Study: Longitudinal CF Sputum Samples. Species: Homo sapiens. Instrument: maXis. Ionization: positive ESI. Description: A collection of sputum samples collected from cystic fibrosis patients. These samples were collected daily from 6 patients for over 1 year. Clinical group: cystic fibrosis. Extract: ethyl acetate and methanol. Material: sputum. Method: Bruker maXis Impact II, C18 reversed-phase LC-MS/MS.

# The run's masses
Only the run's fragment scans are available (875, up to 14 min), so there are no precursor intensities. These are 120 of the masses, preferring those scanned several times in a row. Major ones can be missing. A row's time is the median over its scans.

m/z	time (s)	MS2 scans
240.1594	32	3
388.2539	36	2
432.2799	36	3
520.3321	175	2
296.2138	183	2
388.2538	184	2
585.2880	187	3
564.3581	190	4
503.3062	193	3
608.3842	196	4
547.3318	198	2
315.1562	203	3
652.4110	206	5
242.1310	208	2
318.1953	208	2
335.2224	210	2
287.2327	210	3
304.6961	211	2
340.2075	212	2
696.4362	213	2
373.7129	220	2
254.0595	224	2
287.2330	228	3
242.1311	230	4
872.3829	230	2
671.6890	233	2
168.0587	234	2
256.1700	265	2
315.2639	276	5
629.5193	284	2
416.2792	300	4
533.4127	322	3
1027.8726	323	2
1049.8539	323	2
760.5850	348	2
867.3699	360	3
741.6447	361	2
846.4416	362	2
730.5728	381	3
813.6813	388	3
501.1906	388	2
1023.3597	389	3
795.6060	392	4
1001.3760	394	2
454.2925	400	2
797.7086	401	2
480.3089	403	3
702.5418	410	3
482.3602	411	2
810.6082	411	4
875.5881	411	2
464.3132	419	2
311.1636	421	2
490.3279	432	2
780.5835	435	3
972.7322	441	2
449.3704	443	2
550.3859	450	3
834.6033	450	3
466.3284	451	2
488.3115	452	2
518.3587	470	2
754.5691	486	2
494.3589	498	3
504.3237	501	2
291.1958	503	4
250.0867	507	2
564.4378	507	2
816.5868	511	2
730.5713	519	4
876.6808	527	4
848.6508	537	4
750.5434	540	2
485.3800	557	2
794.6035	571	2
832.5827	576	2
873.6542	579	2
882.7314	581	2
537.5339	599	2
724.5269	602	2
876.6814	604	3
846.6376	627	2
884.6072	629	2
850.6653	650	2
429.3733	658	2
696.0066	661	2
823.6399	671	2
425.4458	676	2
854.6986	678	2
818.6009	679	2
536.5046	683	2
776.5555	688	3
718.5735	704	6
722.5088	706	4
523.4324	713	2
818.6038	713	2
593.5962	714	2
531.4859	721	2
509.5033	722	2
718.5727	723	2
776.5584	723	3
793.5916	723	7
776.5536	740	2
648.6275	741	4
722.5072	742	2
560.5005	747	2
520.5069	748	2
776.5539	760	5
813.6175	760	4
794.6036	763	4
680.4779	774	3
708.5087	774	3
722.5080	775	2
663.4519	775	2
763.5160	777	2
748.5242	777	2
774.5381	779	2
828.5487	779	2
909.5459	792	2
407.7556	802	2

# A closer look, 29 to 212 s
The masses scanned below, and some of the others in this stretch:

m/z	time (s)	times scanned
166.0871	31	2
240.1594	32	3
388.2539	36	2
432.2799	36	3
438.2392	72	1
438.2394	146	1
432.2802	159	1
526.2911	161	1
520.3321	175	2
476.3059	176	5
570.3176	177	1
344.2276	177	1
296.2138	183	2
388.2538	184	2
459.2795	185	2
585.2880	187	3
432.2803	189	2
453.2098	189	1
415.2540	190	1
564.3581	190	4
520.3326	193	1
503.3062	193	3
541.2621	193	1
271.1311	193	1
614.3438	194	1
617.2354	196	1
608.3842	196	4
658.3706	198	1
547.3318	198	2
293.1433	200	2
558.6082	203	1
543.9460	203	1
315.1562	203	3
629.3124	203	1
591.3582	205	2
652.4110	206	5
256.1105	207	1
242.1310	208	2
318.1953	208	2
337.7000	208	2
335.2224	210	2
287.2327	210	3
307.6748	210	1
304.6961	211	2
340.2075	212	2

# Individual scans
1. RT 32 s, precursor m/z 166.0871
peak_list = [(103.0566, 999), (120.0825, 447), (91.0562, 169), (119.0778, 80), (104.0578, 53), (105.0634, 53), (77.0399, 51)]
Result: Tentative composition C9H12NO2+. Much of the strong signal is not assigned to this ion.

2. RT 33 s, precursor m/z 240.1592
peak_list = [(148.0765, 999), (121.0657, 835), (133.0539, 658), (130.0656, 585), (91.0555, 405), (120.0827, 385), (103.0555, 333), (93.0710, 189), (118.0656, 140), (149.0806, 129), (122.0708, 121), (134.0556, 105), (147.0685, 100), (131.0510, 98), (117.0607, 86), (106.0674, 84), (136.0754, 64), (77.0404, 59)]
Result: [M+H]+ of Salbutamol (C13H21NO3); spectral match. CC(C)(C)NCC(O)c1ccc(O)c(CO)c1.
Peak formulas, by exact mass:
91.0555: C7H7+ benzyl/tropylium
93.0710: C7H9+
103.0555: C8H7+
118.0656: C8H8N+
121.0657: C8H9O+
130.0656: C9H8N+
131.0510: C9H7O+

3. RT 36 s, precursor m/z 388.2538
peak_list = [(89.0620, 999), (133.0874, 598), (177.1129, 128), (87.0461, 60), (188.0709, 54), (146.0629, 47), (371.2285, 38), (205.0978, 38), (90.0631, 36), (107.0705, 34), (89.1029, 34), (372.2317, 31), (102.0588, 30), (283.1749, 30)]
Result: Composition C16H38NO9+; not identified further. This scan alone may not settle the call. Much of the strong signal is not assigned to this ion.

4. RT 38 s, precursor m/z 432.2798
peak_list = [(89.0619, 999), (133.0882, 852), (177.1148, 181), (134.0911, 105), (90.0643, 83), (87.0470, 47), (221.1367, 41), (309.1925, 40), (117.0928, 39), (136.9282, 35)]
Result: Tentative composition C18H42NO10+. This scan alone may not settle the call. Much of the strong signal is not assigned to this ion.

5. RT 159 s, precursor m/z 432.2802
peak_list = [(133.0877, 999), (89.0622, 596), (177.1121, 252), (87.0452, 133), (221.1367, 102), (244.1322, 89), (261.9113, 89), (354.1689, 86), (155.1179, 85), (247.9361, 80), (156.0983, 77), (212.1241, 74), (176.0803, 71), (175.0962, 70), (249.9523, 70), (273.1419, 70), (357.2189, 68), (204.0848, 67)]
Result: Tentative composition C18H42NO10+. Estimated probability 0.64.
Peak formulas, by exact mass:
87.0452: C4H7O2+
133.0877: C6H13O3+

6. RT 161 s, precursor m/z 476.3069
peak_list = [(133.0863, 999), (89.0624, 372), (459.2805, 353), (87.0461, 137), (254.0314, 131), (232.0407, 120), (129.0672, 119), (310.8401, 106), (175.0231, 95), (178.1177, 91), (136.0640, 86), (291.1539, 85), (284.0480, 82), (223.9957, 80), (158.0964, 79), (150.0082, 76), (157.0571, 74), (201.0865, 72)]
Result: Likely decaethylene glycol, OCCOCCOCCOCCOCCOCCOCCOCCOCCOCCO (C20H42O11, [M+NH4]+). Estimated probability 0.85.
Peak formulas, by exact mass:
133.0863: C6H13O3+
459.2805: C20H43O11+ (loss of NH3)
Candidates for C20H42O11 [M+NH4]+, with the chance of each:
decaethylene glycol, OCCOCCOCCOCCOCCOCCOCCOCCOCCOCCO: 85%
none of these: 15%

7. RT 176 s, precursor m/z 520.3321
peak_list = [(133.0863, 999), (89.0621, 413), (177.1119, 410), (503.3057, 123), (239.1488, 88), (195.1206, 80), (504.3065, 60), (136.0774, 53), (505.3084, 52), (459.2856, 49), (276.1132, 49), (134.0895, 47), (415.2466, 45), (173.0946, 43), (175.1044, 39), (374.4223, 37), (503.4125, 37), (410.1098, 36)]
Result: Likely undecaethylene glycol, OCCOCCOCCOCCOCCOCCOCCOCCOCCOCCOCCO (C22H46O12, [M+NH4]+). This scan alone may not settle the call. Estimated probability 0.79.
Peak formulas, by exact mass:
133.0863: C6H13O3+
459.2856: C20H43O11+ (loss of C2H7NO)
Candidates for C22H46O12 [M+NH4]+, with the chance of each:
undecaethylene glycol, OCCOCCOCCOCCOCCOCCOCCOCCOCCOCCOCCO: 79%
CCOC(O)COCCOCCOCCOCCOCCOCCOCCOCCOCCO: 5%
none of these: 16%

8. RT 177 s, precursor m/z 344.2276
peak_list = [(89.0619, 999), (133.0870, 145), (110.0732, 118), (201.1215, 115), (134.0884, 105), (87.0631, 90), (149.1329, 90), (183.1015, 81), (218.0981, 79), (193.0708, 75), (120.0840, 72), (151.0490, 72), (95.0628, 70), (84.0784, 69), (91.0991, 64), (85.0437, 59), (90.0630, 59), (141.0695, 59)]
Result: Tentative composition C14H34NO8+. Much of the strong signal is not assigned to this ion.

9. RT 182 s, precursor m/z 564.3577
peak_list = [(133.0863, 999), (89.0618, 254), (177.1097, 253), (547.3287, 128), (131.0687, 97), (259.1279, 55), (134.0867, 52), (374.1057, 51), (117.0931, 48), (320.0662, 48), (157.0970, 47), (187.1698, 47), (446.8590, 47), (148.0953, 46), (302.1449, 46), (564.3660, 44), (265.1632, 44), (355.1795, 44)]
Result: Likely dodecaethylene glycol, OCCOCCOCCOCCOCCOCCOCCOCCOCCOCCOCCOCCO (C24H50O13, [M+NH4]+). Estimated probability 0.82.
Peak formulas, by exact mass:
133.0863: C6H13O3+
187.1698: C11H23O2+
302.1449: C10H24NO9+
564.3660: C24H54NO13+ precursor
Candidates for C24H50O13 [M+NH4]+, with the chance of each:
dodecaethylene glycol, OCCOCCOCCOCCOCCOCCOCCOCCOCCOCCOCCOCCO: 82%
none of these: 18%

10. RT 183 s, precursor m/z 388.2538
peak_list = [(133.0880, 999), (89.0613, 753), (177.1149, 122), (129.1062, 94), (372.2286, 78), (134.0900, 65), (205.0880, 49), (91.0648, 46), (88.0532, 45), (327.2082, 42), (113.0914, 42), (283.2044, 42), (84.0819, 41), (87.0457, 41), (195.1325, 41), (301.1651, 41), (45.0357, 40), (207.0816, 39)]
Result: Composition C16H38NO9+; not identified further.

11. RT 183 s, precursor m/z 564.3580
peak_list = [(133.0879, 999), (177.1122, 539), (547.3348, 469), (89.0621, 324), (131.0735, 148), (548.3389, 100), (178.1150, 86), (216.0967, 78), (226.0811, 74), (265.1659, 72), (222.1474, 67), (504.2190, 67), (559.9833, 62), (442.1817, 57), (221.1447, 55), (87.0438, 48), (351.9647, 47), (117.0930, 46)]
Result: Composition C24H54NO13+; not identified further. This scan alone may not settle the call.

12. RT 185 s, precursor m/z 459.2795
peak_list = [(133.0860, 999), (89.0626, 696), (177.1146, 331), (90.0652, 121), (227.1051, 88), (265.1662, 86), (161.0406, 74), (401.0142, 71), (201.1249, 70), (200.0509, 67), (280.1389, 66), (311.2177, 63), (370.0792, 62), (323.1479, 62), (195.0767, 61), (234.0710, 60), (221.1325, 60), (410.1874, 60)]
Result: Likely decaethylene glycol, OCCOCCOCCOCCOCCOCCOCCOCCOCCOCCO (C20H42O11, [M+H]+). Much of the strong signal is not assigned to this ion.

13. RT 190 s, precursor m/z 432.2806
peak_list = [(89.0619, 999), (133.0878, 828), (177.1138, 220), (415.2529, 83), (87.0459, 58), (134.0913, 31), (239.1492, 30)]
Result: Tentative composition C18H42NO10+. This scan alone may not settle the call.

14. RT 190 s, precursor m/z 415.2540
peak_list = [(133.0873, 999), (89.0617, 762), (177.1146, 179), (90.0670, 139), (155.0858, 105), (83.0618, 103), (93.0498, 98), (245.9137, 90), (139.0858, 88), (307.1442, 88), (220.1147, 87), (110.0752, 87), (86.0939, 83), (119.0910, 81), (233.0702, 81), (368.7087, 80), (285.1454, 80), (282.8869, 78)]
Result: Likely Nonaethylene glycol, OCCOCCOCCOCCOCCOCCOCCOCCOCCO (C18H38O10, [M+H]+).

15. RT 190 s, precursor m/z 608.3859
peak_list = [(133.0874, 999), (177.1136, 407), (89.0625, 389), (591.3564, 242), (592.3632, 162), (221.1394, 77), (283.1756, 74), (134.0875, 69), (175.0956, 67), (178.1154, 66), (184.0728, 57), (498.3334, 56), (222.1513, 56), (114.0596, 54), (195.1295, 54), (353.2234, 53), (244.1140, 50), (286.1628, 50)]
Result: Likely HO-PEG13-OH, OCCOCCOCCOCCOCCOCCOCCOCCOCCOCCOCCOCCOCCO (C26H54O14, [M+NH4]+). Estimated probability 0.88.
Peak formulas, by exact mass:
133.0874: C6H13O3+
177.1136: C8H17O4+
221.1394: C10H21O5+
222.1513: C13H20NO2+
244.1140: C18H14N+
283.1756: C12H27O7+
498.3334: C23H48NO10+
Candidates for C26H54O14 [M+NH4]+, with the chance of each:
HO-PEG13-OH, OCCOCCOCCOCCOCCOCCOCCOCCOCCOCCOCCOCCOCCO: 88%
none of these: 12%

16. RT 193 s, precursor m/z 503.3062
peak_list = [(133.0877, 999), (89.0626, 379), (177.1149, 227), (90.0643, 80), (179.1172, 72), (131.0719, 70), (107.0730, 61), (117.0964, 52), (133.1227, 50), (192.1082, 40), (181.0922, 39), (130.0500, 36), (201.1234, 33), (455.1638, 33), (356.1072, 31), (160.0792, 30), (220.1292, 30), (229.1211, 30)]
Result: Likely undecaethylene glycol, OCCOCCOCCOCCOCCOCCOCCOCCOCCOCCOCCO (C22H46O12, [M+H]+). This scan alone may not settle the call. Estimated probability 0.79.
Peak formulas, by exact mass:
131.0719: C6H11O3+
133.0877: C6H13O3+
133.1227: C7H17O2+
Candidates for C22H46O12 [M+H]+, with the chance of each:
undecaethylene glycol, OCCOCCOCCOCCOCCOCCOCCOCCOCCOCCOCCO: 79%
none of these: 21%

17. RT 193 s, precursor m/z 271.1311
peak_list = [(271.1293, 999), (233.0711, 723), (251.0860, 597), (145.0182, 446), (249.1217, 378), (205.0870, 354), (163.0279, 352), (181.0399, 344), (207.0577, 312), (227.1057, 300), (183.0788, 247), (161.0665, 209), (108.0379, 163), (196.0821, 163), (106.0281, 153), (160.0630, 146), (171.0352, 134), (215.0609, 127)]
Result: Formula: undetermined. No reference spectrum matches.

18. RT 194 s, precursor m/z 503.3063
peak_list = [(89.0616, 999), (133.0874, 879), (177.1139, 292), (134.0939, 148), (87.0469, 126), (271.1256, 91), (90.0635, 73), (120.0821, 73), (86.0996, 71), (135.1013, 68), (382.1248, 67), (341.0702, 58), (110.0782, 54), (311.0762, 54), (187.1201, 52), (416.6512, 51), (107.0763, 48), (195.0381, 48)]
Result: Likely undecaethylene glycol, OCCOCCOCCOCCOCCOCCOCCOCCOCCOCCOCCO (C22H46O12, [M+H]+). Estimated probability 0.85.
Peak formulas, by exact mass:
133.0874: C6H13O3+
177.1139: C8H17O4+
Candidates for C22H46O12 [M+H]+, with the chance of each:
undecaethylene glycol, OCCOCCOCCOCCOCCOCCOCCOCCOCCOCCOCCO: 85%
none of these: 15%

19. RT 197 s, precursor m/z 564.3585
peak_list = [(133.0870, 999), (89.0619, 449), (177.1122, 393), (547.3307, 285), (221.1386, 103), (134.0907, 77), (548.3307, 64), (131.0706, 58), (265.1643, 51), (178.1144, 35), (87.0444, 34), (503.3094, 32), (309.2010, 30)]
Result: Likely dodecaethylene glycol, OCCOCCOCCOCCOCCOCCOCCOCCOCCOCCOCCOCCO (C24H50O13, [M+NH4]+). This scan alone may not settle the call. Estimated probability 0.77.
Peak formulas, by exact mass:
131.0706: C6H11O3+
133.0870: C6H13O3+
177.1122: C8H17O4+
221.1386: C10H21O5+
548.3307: C23H50NO13+ (loss of CH4)
Candidates for C24H50O13 [M+NH4]+, with the chance of each:
dodecaethylene glycol, OCCOCCOCCOCCOCCOCCOCCOCCOCCOCCOCCOCCO: 77%
OCCOCCOCCOCCOCCOCCCCOCCOCCOCCOCCOCCOO: 4%
COC(COCCOCCOCCOCCOCCOCCOCCOCCOCCOCCO)OC: 3%
none of these: 16%

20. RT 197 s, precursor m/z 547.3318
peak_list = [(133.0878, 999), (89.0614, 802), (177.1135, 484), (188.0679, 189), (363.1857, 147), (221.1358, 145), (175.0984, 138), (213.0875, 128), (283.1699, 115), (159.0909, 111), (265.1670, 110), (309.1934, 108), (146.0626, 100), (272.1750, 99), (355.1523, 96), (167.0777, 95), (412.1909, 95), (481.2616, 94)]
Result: Composition C24H51O13+; not identified further. Much of the strong signal is not assigned to this ion.

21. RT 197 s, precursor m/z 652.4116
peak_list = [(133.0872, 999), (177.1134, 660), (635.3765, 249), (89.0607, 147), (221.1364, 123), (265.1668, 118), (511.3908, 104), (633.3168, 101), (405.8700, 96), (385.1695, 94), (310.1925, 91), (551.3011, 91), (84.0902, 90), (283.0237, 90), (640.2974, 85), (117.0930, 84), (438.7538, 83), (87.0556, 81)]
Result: Likely HO-PEG14-OH, OCCOCCOCCOCCOCCOCCOCCOCCOCCOCCOCCOCCOCCOCCO (C28H58O15, [M+NH4]+). Estimated probability 0.85.
Peak formulas, by exact mass:
89.0607: C4H9O2+
133.0872: C6H13O3+
177.1134: C8H17O4+
265.1668: C12H25O6+
Candidates for C28H58O15 [M+NH4]+, with the chance of each:
HO-PEG14-OH, OCCOCCOCCOCCOCCOCCOCCOCCOCCOCCOCCOCCOCCOCCO: 85%
none of these: 15%

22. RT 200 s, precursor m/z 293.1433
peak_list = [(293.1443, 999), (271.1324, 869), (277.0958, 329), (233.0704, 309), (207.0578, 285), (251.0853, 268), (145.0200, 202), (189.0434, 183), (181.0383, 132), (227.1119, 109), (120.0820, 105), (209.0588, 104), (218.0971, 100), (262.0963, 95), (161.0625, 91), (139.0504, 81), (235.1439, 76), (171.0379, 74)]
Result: Reads as calcium adduct ion (CaC15H25O3+). Estimated probability 0.55.

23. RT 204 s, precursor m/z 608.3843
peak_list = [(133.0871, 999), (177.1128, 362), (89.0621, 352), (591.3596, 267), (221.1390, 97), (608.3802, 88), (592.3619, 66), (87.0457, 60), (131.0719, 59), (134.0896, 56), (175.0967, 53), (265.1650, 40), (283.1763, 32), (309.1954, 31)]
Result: Likely HO-PEG13-OH, OCCOCCOCCOCCOCCOCCOCCOCCOCCOCCOCCOCCOCCO (C26H54O14, [M+NH4]+). Estimated probability 0.85.
Peak formulas, by exact mass:
131.0719: C6H11O3+
133.0871: C6H13O3+
175.0967: C8H15O4+
177.1128: C8H17O4+
221.1390: C10H21O5+
591.3596: C26H55O14+ (loss of NH3)
Candidates for C26H54O14 [M+NH4]+, with the chance of each:
HO-PEG13-OH, OCCOCCOCCOCCOCCOCCOCCOCCOCCOCCOCCOCCOCCO: 85%
none of these: 15%

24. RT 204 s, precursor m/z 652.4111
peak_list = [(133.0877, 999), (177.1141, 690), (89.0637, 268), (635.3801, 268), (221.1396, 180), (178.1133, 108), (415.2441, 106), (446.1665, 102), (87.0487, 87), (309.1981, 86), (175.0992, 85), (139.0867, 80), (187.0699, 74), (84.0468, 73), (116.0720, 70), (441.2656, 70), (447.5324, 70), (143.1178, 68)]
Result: Likely HO-PEG14-OH, OCCOCCOCCOCCOCCOCCOCCOCCOCCOCCOCCOCCOCCOCCO (C28H58O15, [M+NH4]+). Estimated probability 0.85. Likely class: Organooxygen compounds.
Peak formulas, by exact mass:
133.0877: C6H13O3+
177.1141: C8H17O4+
221.1396: C10H21O5+
Candidates for C28H58O15 [M+NH4]+, with the chance of each:
HO-PEG14-OH, OCCOCCOCCOCCOCCOCCOCCOCCOCCOCCOCCOCCOCCOCCO: 85%
none of these: 15%

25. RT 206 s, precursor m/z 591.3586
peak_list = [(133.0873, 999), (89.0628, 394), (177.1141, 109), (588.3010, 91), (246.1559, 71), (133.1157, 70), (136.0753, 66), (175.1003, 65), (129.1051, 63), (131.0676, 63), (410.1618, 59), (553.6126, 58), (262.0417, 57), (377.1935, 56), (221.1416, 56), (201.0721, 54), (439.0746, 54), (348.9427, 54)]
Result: Likely HO-PEG13-OH, OCCOCCOCCOCCOCCOCCOCCOCCOCCOCCOCCOCCOCCO (C26H54O14, [M+H]+). Estimated probability 0.85.
Peak formulas, by exact mass:
133.0873: C6H13O3+
177.1141: C8H17O4+
201.0721: C16H9+
Candidates for C26H54O14 [M+H]+, with the chance of each:
HO-PEG13-OH, OCCOCCOCCOCCOCCOCCOCCOCCOCCOCCOCCOCCOCCO: 85%
none of these: 15%

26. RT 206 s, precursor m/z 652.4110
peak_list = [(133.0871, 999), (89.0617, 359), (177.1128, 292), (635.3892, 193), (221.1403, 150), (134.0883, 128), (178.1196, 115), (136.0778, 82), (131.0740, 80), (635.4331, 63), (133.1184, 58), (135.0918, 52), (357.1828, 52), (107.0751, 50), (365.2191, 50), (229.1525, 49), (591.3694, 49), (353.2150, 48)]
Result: Likely HO-PEG14-OH, OCCOCCOCCOCCOCCOCCOCCOCCOCCOCCOCCOCCOCCOCCO (C28H58O15, [M+NH4]+). This scan alone may not settle the call. Estimated probability 0.72.
Peak formulas, by exact mass:
133.0871: C6H13O3+
177.1128: C8H17O4+
221.1403: C10H21O5+
353.2150: C23H29O3+
635.3892: C28H59O15+ (loss of NH3)
Candidates for C28H58O15 [M+NH4]+, with the chance of each:
HO-PEG14-OH, OCCOCCOCCOCCOCCOCCOCCOCCOCCOCCOCCOCCOCCOCCO: 72%
none of these: 28%

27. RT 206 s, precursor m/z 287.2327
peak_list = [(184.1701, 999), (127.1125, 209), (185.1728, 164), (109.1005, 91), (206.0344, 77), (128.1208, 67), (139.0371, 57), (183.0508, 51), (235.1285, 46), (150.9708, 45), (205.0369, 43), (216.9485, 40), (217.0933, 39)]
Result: Candidate ion formulas, none certain: C15H31N2O3+ 0.33. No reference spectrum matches.

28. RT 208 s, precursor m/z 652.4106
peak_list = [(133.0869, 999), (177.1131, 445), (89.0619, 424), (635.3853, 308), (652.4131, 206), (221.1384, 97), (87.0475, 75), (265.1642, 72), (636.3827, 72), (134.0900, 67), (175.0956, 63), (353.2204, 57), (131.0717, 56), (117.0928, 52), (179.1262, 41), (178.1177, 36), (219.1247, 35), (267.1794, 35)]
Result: Likely HO-PEG14-OH, OCCOCCOCCOCCOCCOCCOCCOCCOCCOCCOCCOCCOCCOCCO (C28H58O15, [M+NH4]+). Estimated probability 0.86.
Peak formulas, by exact mass:
131.0717: C6H11O3+
133.0869: C6H13O3+
177.1131: C8H17O4+
221.1384: C10H21O5+
353.2204: C16H33O8+
635.3853: C28H59O15+ (loss of NH3)
636.3827: C27H58NO15+ (loss of CH4)
652.4131: C28H62NO15+ precursor
Candidates for C28H58O15 [M+NH4]+, with the chance of each:
HO-PEG14-OH, OCCOCCOCCOCCOCCOCCOCCOCCOCCOCCOCCOCCOCCOCCO: 86%
none of these: 14%

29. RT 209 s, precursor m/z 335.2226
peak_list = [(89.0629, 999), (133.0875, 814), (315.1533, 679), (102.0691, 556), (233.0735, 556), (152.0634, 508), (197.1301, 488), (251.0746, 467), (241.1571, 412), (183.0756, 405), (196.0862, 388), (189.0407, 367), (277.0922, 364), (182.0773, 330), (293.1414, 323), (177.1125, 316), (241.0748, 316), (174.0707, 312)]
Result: Low-mass fragments fit 133.0875 C6H13O3+. Often a marker: 133.0875 (polyethylene glycol unit); isomers are possible. Formula: undetermined. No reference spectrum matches.

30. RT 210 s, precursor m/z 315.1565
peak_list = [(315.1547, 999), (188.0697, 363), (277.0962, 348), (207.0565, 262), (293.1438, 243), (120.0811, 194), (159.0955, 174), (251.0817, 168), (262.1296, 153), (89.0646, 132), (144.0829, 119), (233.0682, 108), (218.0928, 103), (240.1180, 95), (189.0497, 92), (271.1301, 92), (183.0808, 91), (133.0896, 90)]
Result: Low-mass fragments fit 120.0811 C8H10N+. Often a marker: 120.0811 (phenylalanine immonium); isomers are possible. Formula: undetermined. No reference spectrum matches.

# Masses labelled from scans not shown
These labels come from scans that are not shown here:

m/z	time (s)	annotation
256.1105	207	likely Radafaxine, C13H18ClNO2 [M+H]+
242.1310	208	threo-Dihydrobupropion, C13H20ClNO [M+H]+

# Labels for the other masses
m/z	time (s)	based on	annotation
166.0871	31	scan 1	tentatively C9H12NO2+ (the spectrum may be mixed)
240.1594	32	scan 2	putatively Salbutamol, C13H21NO3 [M+H]+
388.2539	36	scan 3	probably C16H38NO9+ (the spectrum may be mixed)
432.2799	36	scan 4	tentatively C18H42NO10+ (the spectrum may be mixed)
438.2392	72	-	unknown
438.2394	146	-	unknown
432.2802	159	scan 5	tentatively C18H42NO10+
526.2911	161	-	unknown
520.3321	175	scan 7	likely undecaethylene glycol, C22H46O12 [M+NH4]+, usually a lab contaminant
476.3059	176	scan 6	likely decaethylene glycol, C20H42O11 [M+NH4]+, usually a lab contaminant
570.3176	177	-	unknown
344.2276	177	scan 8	tentatively C14H34NO8+ (the spectrum may be mixed)
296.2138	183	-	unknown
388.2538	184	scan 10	probably C16H38NO9+
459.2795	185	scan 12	likely decaethylene glycol, C20H42O11 [M+H]+ (the spectrum may be mixed), usually a lab contaminant
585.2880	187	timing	probably [M+K]+ of the molecule that gives 564.3581 (likely dodecaethylene glycol), usually a lab contaminant
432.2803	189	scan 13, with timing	probably [M+NH4]+ of the molecule that gives 415.2540 (likely Nonaethylene glycol), usually a lab contaminant
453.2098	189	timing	probably [M+K]+ of the molecule that gives 415.2540 (likely Nonaethylene glycol), usually a lab contaminant
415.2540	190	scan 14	likely Nonaethylene glycol, C18H38O10 [M+H]+, usually a lab contaminant
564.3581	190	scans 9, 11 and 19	likely dodecaethylene glycol, C24H50O13 [M+NH4]+, usually a lab contaminant
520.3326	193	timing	probably [M+NH4]+ of the molecule that gives 503.3062 (likely undecaethylene glycol), usually a lab contaminant
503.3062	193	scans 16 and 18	likely undecaethylene glycol, C22H46O12 [M+H]+, usually a lab contaminant
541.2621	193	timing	probably [M+K]+ of the molecule that gives 503.3062 (likely undecaethylene glycol), usually a lab contaminant
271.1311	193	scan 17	unknown
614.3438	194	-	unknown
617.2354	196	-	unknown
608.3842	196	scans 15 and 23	likely HO-PEG13-OH, C26H54O14 [M+NH4]+, usually a lab contaminant
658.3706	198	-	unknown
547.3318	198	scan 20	probably C24H51O13+ (the spectrum may be mixed), in a PEG-type series, so probably a contaminant
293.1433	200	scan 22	probably a calcium adduct ion
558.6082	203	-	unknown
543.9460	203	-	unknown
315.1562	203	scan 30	unknown
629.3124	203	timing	probably [M+K]+ of the molecule that gives 591.3582 (likely HO-PEG13-OH), usually a lab contaminant
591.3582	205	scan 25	likely HO-PEG13-OH, C26H54O14 [M+H]+, usually a lab contaminant
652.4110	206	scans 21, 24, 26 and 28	likely HO-PEG14-OH, C28H58O15 [M+NH4]+, usually a lab contaminant
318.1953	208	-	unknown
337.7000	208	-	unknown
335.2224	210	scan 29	unknown
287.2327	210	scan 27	unknown
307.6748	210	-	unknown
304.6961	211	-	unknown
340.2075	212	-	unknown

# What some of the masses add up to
- At 190 s, 3 masses probably come from one molecule, likely Nonaethylene glycol (C18H38O10), usually a lab contaminant: 415.2540 [M+H]+, 432.2803 [M+NH4]+ and 453.2098 [M+K]+.
- At 190 s, 2 masses probably come from one molecule, likely dodecaethylene glycol (C24H50O13), usually a lab contaminant: 564.3581 [M+NH4]+ and 585.2880 [M+K]+.
- At 193 s, 3 masses probably come from one molecule, likely undecaethylene glycol (C22H46O12), usually a lab contaminant: 503.3062 [M+H]+, 520.3326 [M+NH4]+ and 541.2621 [M+K]+.
- At 205 s, 2 masses probably come from one molecule, likely HO-PEG13-OH (C26H54O14), usually a lab contaminant: 591.3582 [M+H]+ and 629.3124 [M+K]+.